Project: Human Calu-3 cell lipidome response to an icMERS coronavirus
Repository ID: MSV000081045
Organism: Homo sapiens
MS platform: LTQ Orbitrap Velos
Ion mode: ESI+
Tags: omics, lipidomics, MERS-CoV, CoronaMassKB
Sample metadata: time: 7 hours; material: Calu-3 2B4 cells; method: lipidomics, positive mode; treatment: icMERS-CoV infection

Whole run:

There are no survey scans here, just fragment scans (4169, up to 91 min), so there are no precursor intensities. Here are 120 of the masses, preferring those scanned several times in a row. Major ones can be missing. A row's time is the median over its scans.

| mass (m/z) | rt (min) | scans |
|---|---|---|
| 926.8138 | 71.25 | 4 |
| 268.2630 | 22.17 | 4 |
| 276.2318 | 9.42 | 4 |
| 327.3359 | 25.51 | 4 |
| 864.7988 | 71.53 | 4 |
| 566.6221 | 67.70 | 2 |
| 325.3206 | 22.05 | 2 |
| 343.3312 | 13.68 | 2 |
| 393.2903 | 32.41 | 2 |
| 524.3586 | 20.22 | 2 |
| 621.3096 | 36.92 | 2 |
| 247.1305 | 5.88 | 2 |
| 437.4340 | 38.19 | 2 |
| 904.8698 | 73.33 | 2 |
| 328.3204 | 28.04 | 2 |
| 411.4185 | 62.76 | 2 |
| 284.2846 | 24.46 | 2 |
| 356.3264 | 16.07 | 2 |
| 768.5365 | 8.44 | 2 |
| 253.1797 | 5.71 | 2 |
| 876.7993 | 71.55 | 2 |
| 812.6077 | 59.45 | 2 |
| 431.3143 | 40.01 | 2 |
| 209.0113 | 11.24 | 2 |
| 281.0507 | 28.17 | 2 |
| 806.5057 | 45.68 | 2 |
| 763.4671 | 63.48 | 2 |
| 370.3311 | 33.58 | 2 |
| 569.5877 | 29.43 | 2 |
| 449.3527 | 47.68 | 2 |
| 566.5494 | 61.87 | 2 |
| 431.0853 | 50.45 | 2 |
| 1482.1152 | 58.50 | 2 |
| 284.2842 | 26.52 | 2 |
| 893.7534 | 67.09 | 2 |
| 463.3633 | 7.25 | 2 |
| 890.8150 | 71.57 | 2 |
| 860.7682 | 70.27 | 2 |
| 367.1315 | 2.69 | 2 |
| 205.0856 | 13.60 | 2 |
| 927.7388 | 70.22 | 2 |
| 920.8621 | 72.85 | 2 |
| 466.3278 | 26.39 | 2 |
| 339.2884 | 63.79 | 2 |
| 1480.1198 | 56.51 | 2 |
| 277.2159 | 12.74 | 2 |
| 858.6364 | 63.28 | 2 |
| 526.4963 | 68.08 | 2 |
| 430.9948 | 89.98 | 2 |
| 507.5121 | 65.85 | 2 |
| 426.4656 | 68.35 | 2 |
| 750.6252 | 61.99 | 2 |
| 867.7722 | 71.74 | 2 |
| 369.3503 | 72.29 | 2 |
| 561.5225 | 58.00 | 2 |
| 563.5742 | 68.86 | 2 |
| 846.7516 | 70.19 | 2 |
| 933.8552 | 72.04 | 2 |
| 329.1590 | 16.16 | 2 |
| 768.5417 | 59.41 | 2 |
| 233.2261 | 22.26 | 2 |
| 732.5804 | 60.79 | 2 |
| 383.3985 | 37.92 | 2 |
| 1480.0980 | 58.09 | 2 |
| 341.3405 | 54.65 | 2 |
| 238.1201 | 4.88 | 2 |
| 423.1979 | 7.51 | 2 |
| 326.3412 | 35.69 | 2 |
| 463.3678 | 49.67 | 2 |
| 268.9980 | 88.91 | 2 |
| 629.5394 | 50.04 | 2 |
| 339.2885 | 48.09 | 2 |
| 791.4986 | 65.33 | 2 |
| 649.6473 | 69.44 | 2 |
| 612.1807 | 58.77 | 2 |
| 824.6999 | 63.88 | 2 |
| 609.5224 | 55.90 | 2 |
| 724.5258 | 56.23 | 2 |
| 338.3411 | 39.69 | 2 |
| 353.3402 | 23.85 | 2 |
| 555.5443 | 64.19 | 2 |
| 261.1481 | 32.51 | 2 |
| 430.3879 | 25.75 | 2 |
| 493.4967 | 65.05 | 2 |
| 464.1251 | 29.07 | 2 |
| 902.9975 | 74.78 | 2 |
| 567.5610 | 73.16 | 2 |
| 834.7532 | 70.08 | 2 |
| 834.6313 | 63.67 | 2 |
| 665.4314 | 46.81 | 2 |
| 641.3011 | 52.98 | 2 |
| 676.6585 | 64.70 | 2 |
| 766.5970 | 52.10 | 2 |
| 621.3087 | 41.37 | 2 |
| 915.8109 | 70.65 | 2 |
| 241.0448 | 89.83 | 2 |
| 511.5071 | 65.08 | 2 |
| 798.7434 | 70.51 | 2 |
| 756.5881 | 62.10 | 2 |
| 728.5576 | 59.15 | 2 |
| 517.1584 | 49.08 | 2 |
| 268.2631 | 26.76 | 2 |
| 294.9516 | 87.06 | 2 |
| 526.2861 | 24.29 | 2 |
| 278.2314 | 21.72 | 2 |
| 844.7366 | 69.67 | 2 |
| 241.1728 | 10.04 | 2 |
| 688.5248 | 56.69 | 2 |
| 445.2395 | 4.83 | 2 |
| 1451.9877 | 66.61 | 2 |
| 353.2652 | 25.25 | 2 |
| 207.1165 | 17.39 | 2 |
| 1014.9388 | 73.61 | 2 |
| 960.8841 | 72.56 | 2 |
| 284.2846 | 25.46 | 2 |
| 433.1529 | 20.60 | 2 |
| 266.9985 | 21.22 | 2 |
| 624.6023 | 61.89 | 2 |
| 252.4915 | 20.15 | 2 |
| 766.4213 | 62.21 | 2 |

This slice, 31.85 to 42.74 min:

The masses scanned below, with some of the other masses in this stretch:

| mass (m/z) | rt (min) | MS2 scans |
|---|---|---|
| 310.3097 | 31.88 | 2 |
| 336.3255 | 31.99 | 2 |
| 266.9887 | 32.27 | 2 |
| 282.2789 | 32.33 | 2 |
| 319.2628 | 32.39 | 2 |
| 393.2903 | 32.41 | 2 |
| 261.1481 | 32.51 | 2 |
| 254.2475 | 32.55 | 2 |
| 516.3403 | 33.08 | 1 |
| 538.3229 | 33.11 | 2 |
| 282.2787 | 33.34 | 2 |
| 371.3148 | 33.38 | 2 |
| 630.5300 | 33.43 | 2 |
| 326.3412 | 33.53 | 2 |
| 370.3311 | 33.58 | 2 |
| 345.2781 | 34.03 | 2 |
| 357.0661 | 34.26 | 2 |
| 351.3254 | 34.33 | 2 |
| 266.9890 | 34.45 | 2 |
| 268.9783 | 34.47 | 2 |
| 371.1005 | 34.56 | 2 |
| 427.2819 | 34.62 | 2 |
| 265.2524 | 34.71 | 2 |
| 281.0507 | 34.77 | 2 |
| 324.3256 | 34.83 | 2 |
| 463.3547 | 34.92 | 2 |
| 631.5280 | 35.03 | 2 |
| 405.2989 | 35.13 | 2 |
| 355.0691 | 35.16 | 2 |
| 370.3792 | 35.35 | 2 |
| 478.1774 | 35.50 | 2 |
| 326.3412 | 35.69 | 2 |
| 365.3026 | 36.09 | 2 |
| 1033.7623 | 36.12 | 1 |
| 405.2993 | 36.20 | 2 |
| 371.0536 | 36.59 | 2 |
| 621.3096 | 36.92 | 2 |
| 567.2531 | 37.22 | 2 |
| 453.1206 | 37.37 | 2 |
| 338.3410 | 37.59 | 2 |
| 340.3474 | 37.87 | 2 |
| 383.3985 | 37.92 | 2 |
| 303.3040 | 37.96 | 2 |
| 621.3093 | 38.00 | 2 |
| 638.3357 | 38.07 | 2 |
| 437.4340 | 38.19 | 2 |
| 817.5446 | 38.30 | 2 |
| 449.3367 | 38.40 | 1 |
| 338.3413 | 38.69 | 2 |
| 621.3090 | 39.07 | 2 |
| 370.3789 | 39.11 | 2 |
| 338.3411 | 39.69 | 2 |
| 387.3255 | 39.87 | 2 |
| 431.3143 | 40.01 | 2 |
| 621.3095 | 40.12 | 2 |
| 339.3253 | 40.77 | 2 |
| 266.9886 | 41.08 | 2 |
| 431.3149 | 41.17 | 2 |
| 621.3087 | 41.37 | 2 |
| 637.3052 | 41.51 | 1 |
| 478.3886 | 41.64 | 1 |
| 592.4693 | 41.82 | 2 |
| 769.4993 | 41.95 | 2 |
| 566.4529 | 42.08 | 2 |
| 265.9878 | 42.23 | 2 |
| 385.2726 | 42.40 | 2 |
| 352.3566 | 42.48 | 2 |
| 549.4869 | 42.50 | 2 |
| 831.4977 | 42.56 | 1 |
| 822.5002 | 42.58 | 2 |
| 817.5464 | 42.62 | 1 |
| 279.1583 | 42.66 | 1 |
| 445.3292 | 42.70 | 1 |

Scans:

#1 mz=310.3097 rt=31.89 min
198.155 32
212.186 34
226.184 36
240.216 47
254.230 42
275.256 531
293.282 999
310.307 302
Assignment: Ion formula C20H40NO+; adduct and structure open.
Assigned peaks:
  m/z 310.307 C20H40NO+ precursor
  m/z 293.282 C20H37O+

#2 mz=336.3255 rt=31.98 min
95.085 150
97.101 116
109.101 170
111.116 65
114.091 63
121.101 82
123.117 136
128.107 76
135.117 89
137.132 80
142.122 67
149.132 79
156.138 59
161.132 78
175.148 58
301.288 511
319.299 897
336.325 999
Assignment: Ion formula C22H42NO+; adduct and structure open.
Assigned peaks:
  m/z 336.325 C22H42NO+ precursor
  m/z 319.299 C22H39O+
  m/z 301.288 C22H37+
  m/z 175.148 C13H19+
  m/z 161.132 C12H17+
  m/z 156.138 C9H18NO+
  m/z 149.132 C11H17+
  m/z 142.122 C8H16NO+
  m/z 137.132 C10H17+
  m/z 135.117 C10H15+
  m/z 128.107 C7H14NO+
  m/z 123.117 C9H15+
  m/z 121.101 C9H13+
  m/z 114.091 C6H12NO+
  m/z 111.116 C8H15+
  m/z 109.101 C8H13+
  m/z 97.101 C7H13+
  m/z 95.085 C7H11+

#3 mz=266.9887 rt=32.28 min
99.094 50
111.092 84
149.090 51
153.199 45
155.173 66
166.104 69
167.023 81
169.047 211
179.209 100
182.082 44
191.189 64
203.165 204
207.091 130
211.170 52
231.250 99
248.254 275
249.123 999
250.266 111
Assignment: Reads as inorganic or metal-containing ion. This scan alone may not settle the call.

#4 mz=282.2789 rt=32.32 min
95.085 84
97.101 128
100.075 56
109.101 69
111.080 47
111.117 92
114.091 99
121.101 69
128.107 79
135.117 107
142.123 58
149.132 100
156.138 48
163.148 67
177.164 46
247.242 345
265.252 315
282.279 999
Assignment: C18H35NO, seen as [M+H]+: FA 18:1 amide. (fatty acid amide).
Assigned peaks:
  m/z 282.279 C18H36NO+ precursor
  m/z 265.252 C18H33O+
  m/z 247.242 C18H31+
  m/z 156.138 C9H18NO+
  m/z 149.132 C11H17+
  m/z 142.123 C8H16NO+
  m/z 135.117 C10H15+
  m/z 128.107 C7H14NO+
  m/z 121.101 C9H13+
  m/z 114.091 C6H12NO+
  m/z 111.117 C8H15+
  m/z 111.080 C7H11O+
  m/z 109.101 C8H13+
  m/z 100.075 C5H10NO+
  m/z 97.101 C7H13+
  m/z 95.085 C7H11+

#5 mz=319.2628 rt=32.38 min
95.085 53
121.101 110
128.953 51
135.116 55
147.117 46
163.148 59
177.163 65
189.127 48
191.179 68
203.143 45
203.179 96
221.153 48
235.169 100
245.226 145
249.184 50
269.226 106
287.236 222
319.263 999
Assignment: Lipid FA 20:4 methyl ester (C21H34O2, [M+H]+), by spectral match. The chain is known only by its carbons and double bonds.
Assigned peaks:
  m/z 319.263 C21H35O2+ precursor
  m/z 287.236 C20H31O+
  m/z 269.226 C20H29+
  m/z 249.184 C16H25O2+
  m/z 245.226 C18H29+
  m/z 235.169 C15H23O2+
  m/z 221.153 C14H21O2+
  m/z 203.179 C15H23+
  m/z 203.143 C14H19O+
  m/z 191.179 C14H23+
  m/z 189.127 C13H17O+
  m/z 177.163 C13H21+
  m/z 163.148 C12H19+
  m/z 147.117 C11H15+
  m/z 135.116 C10H15+
  m/z 121.101 C9H13+
  m/z 95.085 C7H11+

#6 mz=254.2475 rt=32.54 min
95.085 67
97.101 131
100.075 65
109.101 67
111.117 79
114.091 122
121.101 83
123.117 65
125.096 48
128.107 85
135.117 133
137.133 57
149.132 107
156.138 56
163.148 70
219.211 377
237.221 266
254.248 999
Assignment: C16H32NO+; most likely C16H31NO as [M+H]+. No structure assigned. Class: Fatty Acyls.
Assigned peaks:
  m/z 254.248 C16H32NO+ precursor
  m/z 237.221 C16H29O+
  m/z 219.211 C16H27+
  m/z 156.138 C9H18NO+
  m/z 137.133 C10H17+
  m/z 135.117 C10H15+
  m/z 128.107 C7H14NO+
  m/z 125.096 C8H13O+
  m/z 123.117 C9H15+
  m/z 121.101 C9H13+
  m/z 114.091 C6H12NO+
  m/z 111.117 C8H15+
  m/z 109.101 C8H13+
  m/z 100.075 C5H10NO+
  m/z 97.101 C7H13+
  m/z 95.085 C7H11+

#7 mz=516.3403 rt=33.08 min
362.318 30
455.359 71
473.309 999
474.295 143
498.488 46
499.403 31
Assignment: Ion formula C25H52NNaO6P+; adduct and structure open. This ion alone may not settle the call. Some main peaks are unassigned, so the spectrum may be mixed.

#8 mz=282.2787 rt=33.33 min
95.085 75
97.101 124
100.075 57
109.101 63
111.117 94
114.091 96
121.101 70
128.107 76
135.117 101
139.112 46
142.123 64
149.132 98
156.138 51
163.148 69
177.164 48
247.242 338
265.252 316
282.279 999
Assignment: C18H35NO, seen as [M+H]+: FA 18:1 amide. The chain is known only by its carbons and double bonds. Class: fatty acid amide.
Assigned peaks:
  m/z 282.279 C18H36NO+ precursor
  m/z 265.252 C18H33O+
  m/z 247.242 C18H31+
  m/z 156.138 C9H18NO+
  m/z 149.132 C11H17+
  m/z 142.123 C8H16NO+
  m/z 139.112 C9H15O+
  m/z 135.117 C10H15+
  m/z 128.107 C7H14NO+
  m/z 121.101 C9H13+
  m/z 114.091 C6H12NO+
  m/z 111.117 C8H15+
  m/z 109.101 C8H13+
  m/z 100.075 C5H10NO+
  m/z 97.101 C7H13+
  m/z 95.085 C7H11+

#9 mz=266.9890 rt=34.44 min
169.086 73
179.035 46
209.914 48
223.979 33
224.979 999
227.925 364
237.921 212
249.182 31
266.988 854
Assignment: Reads as inorganic or metal-containing ion.

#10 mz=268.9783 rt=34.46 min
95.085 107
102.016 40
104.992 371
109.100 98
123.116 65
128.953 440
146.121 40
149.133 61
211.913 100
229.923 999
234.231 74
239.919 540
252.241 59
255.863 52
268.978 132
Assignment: Reads as inorganic or metal-containing ion.

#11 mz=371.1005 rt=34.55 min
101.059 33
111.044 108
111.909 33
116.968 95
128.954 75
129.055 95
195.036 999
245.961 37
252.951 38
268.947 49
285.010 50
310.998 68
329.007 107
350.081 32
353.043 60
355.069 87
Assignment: By mass alone: 129.055 C6H9O3+, 111.044 C6H7O2+.

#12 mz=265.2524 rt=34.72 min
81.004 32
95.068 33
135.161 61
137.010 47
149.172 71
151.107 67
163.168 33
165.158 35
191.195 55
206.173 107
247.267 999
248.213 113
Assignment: Best ion formula, uncertain: C18H33O+. This ion alone may not settle the call. Some main peaks are unassigned, so the spectrum may be mixed.

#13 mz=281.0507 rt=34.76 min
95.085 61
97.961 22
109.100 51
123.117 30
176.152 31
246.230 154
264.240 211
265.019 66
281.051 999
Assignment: Unknown.

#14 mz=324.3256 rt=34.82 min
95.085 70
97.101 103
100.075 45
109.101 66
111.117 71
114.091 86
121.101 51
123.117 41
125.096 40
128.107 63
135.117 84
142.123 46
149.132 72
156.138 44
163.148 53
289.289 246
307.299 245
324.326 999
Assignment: C21H42NO+; most likely C21H41NO as [M+H]+. No structure assigned. Class: Fatty Acyls.
Assigned peaks:
  m/z 324.326 C21H42NO+ precursor
  m/z 307.299 C21H39O+
  m/z 289.289 C21H37+
  m/z 163.148 C12H19+
  m/z 156.138 C9H18NO+
  m/z 149.132 C11H17+
  m/z 142.123 C8H16NO+
  m/z 135.117 C10H15+
  m/z 128.107 C7H14NO+
  m/z 125.096 C8H13O+
  m/z 123.117 C9H15+
  m/z 121.101 C9H13+
  m/z 114.091 C6H12NO+
  m/z 111.117 C8H15+
  m/z 109.101 C8H13+
  m/z 100.075 C5H10NO+
  m/z 97.101 C7H13+
  m/z 95.085 C7H11+

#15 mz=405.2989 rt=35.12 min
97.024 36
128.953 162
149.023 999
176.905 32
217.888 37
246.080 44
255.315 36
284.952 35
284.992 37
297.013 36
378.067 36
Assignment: Best ion formula, uncertain: C25H41O4+.
Assigned peaks:
  m/z 149.023 C8H5O3+

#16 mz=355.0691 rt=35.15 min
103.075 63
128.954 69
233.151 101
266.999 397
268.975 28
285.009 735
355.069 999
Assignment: Reads as siloxane background ion.

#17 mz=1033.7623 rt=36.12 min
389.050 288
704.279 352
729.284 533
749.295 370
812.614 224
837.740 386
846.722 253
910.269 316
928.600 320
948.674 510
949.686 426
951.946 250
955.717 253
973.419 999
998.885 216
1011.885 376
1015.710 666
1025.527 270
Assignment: Best ion formula, uncertain: C59H105N2O12+. This ion alone may not settle the call. Some main peaks are unassigned, so the spectrum may be mixed.

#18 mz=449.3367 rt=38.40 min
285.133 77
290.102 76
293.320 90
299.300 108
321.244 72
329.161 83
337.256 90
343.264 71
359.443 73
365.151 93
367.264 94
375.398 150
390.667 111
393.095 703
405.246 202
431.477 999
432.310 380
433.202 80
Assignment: Best ion formula, uncertain: C26H45N2O4+.

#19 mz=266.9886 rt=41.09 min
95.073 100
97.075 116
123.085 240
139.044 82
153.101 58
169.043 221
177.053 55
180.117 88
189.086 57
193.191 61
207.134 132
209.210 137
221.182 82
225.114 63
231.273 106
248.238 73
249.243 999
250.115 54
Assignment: Reads as inorganic or metal-containing ion. This scan alone may not settle the call.

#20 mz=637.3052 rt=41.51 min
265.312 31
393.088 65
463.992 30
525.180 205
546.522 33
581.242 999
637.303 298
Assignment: Losses from the precursor: C4H8 to 581.242. Formula candidates: C29H49O15+, score 0.80. The first would be C29H48O15 as [M+H]+. If C29H49O15+: assigned ions: 581.242 C25H41O15+, 525.180 C21H33O15+, 393.088 C11H21O15+.

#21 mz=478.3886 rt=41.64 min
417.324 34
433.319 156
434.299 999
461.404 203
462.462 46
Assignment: Best ion formula, uncertain: C29H52NO4+. This scan alone may not settle the call. Some main peaks are unassigned, so the spectrum may be mixed.

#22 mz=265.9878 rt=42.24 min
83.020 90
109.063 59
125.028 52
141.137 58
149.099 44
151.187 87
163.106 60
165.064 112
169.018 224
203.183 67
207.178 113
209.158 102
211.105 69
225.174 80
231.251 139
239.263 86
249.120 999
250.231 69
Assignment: Reads as inorganic or metal-containing ion. This scan alone may not settle the call.

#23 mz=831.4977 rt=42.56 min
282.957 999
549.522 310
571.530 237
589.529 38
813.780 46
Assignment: Ion formula C41H77NaO13P+; adduct and structure open. This scan alone may not settle the call.

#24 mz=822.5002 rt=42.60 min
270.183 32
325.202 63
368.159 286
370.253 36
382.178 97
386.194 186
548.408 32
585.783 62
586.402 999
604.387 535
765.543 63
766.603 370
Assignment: Best ion formula, uncertain: C44H72NO13+. This scan alone may not settle the call.

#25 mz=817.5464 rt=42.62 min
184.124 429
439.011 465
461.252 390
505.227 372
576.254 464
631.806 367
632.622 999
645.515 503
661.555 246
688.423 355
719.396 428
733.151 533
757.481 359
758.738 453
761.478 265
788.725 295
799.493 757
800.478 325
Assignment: Best ion formula, uncertain: C46H78N2O8P+. This scan alone may not settle the call.

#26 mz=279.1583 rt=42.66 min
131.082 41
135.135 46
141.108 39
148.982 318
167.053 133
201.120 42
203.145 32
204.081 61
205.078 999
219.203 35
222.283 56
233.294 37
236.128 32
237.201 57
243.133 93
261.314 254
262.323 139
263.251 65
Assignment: Ion formula C16H23O4+; adduct and structure open. This scan alone may not settle the call.

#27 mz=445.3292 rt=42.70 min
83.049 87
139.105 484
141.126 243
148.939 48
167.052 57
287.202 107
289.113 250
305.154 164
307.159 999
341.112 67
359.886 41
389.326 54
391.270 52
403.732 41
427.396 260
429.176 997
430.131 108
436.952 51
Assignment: Best ion formula, uncertain: C28H45O4+. This scan alone may not settle the call. Some main peaks are unassigned, so the spectrum may be mixed.

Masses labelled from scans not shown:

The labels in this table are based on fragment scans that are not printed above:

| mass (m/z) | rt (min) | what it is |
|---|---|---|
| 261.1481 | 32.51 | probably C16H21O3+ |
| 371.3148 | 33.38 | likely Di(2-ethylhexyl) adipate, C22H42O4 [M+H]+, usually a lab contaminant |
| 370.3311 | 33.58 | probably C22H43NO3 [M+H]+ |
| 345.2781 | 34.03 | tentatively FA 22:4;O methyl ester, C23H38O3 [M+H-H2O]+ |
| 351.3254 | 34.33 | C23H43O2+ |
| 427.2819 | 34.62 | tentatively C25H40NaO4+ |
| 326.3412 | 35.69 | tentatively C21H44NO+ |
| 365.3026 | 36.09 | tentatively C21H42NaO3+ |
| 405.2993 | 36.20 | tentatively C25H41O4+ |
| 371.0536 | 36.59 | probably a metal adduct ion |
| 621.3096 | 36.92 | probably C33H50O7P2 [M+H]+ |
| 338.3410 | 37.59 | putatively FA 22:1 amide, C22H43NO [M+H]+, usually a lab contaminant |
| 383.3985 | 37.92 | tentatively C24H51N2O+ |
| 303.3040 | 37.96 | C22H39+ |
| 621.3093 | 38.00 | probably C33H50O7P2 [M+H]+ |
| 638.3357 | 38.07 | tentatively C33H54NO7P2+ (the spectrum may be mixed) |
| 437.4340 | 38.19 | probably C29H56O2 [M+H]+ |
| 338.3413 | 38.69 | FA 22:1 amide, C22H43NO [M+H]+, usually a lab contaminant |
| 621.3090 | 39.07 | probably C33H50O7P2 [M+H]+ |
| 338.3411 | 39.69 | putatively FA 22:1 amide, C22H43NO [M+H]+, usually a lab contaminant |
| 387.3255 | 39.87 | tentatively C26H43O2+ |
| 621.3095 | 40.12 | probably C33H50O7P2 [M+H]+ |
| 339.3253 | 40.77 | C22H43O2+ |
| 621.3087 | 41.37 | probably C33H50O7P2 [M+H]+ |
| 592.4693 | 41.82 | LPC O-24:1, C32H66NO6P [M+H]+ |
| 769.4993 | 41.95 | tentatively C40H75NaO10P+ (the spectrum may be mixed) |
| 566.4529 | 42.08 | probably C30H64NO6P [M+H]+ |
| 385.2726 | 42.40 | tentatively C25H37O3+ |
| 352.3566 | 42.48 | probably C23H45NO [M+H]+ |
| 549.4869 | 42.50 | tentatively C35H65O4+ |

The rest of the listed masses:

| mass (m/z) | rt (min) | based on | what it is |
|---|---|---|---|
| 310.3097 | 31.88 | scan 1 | C20H40NO+ |
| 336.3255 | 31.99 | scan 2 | C22H42NO+ |
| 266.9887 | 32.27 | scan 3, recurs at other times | probably an inorganic or metal-containing ion (perhaps background, or a peak's tail) |
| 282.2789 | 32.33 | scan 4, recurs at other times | putatively FA 18:1 amide, C18H35NO [M+H]+, usually a lab contaminant (perhaps background, or a peak's tail) |
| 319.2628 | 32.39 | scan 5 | putatively FA 20:4 methyl ester, C21H34O2 [M+H]+ |
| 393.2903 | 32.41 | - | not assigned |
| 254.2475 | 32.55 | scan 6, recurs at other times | probably C16H31NO [M+H]+ (perhaps background, or a peak's tail) |
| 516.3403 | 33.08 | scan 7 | probably C25H52NNaO6P+ (the spectrum may be mixed) |
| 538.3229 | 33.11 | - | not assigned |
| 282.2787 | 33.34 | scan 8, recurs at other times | putatively FA 18:1 amide, C18H35NO [M+H]+, usually a lab contaminant (perhaps background, or a peak's tail) |
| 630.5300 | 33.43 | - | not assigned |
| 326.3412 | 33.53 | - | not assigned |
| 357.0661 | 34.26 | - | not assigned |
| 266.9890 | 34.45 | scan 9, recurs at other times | probably an inorganic or metal-containing ion (perhaps background, or a peak's tail) |
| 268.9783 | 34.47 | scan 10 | probably an inorganic or metal-containing ion |
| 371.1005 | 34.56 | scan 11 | not assigned |
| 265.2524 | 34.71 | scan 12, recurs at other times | tentatively C18H33O+ (the spectrum may be mixed) (perhaps background, or a peak's tail) |
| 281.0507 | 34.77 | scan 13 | not assigned |
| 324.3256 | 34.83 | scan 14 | probably C21H41NO [M+H]+ |
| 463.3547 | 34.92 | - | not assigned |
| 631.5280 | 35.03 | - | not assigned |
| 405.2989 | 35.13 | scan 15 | tentatively C25H41O4+ |
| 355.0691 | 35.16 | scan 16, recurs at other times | probably a siloxane background ion (perhaps background, or a peak's tail) |
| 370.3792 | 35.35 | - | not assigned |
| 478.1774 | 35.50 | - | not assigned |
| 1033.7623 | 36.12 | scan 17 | tentatively C59H105N2O12+ (the spectrum may be mixed) |
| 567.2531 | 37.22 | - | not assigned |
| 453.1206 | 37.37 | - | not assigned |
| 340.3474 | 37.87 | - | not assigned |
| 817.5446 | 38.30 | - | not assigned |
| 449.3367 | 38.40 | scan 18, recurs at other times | tentatively C26H45N2O4+ (perhaps background, or a peak's tail) |
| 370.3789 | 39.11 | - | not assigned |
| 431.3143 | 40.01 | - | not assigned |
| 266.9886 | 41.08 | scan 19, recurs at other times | probably an inorganic or metal-containing ion (perhaps background, or a peak's tail) |
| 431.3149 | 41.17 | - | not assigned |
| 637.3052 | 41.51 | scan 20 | not assigned |
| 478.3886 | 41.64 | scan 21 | tentatively C29H52NO4+ (the spectrum may be mixed) |
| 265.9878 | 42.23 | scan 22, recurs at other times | probably an inorganic or metal-containing ion (perhaps background, or a peak's tail) |
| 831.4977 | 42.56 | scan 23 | probably C41H77NaO13P+ |
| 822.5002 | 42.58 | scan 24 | tentatively C44H72NO13+ |
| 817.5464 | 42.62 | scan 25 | tentatively C46H78N2O8P+ |
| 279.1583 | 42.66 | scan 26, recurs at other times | probably C16H23O4+ (perhaps background, or a peak's tail) |
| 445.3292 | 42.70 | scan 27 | tentatively C28H45O4+ (the spectrum may be mixed) |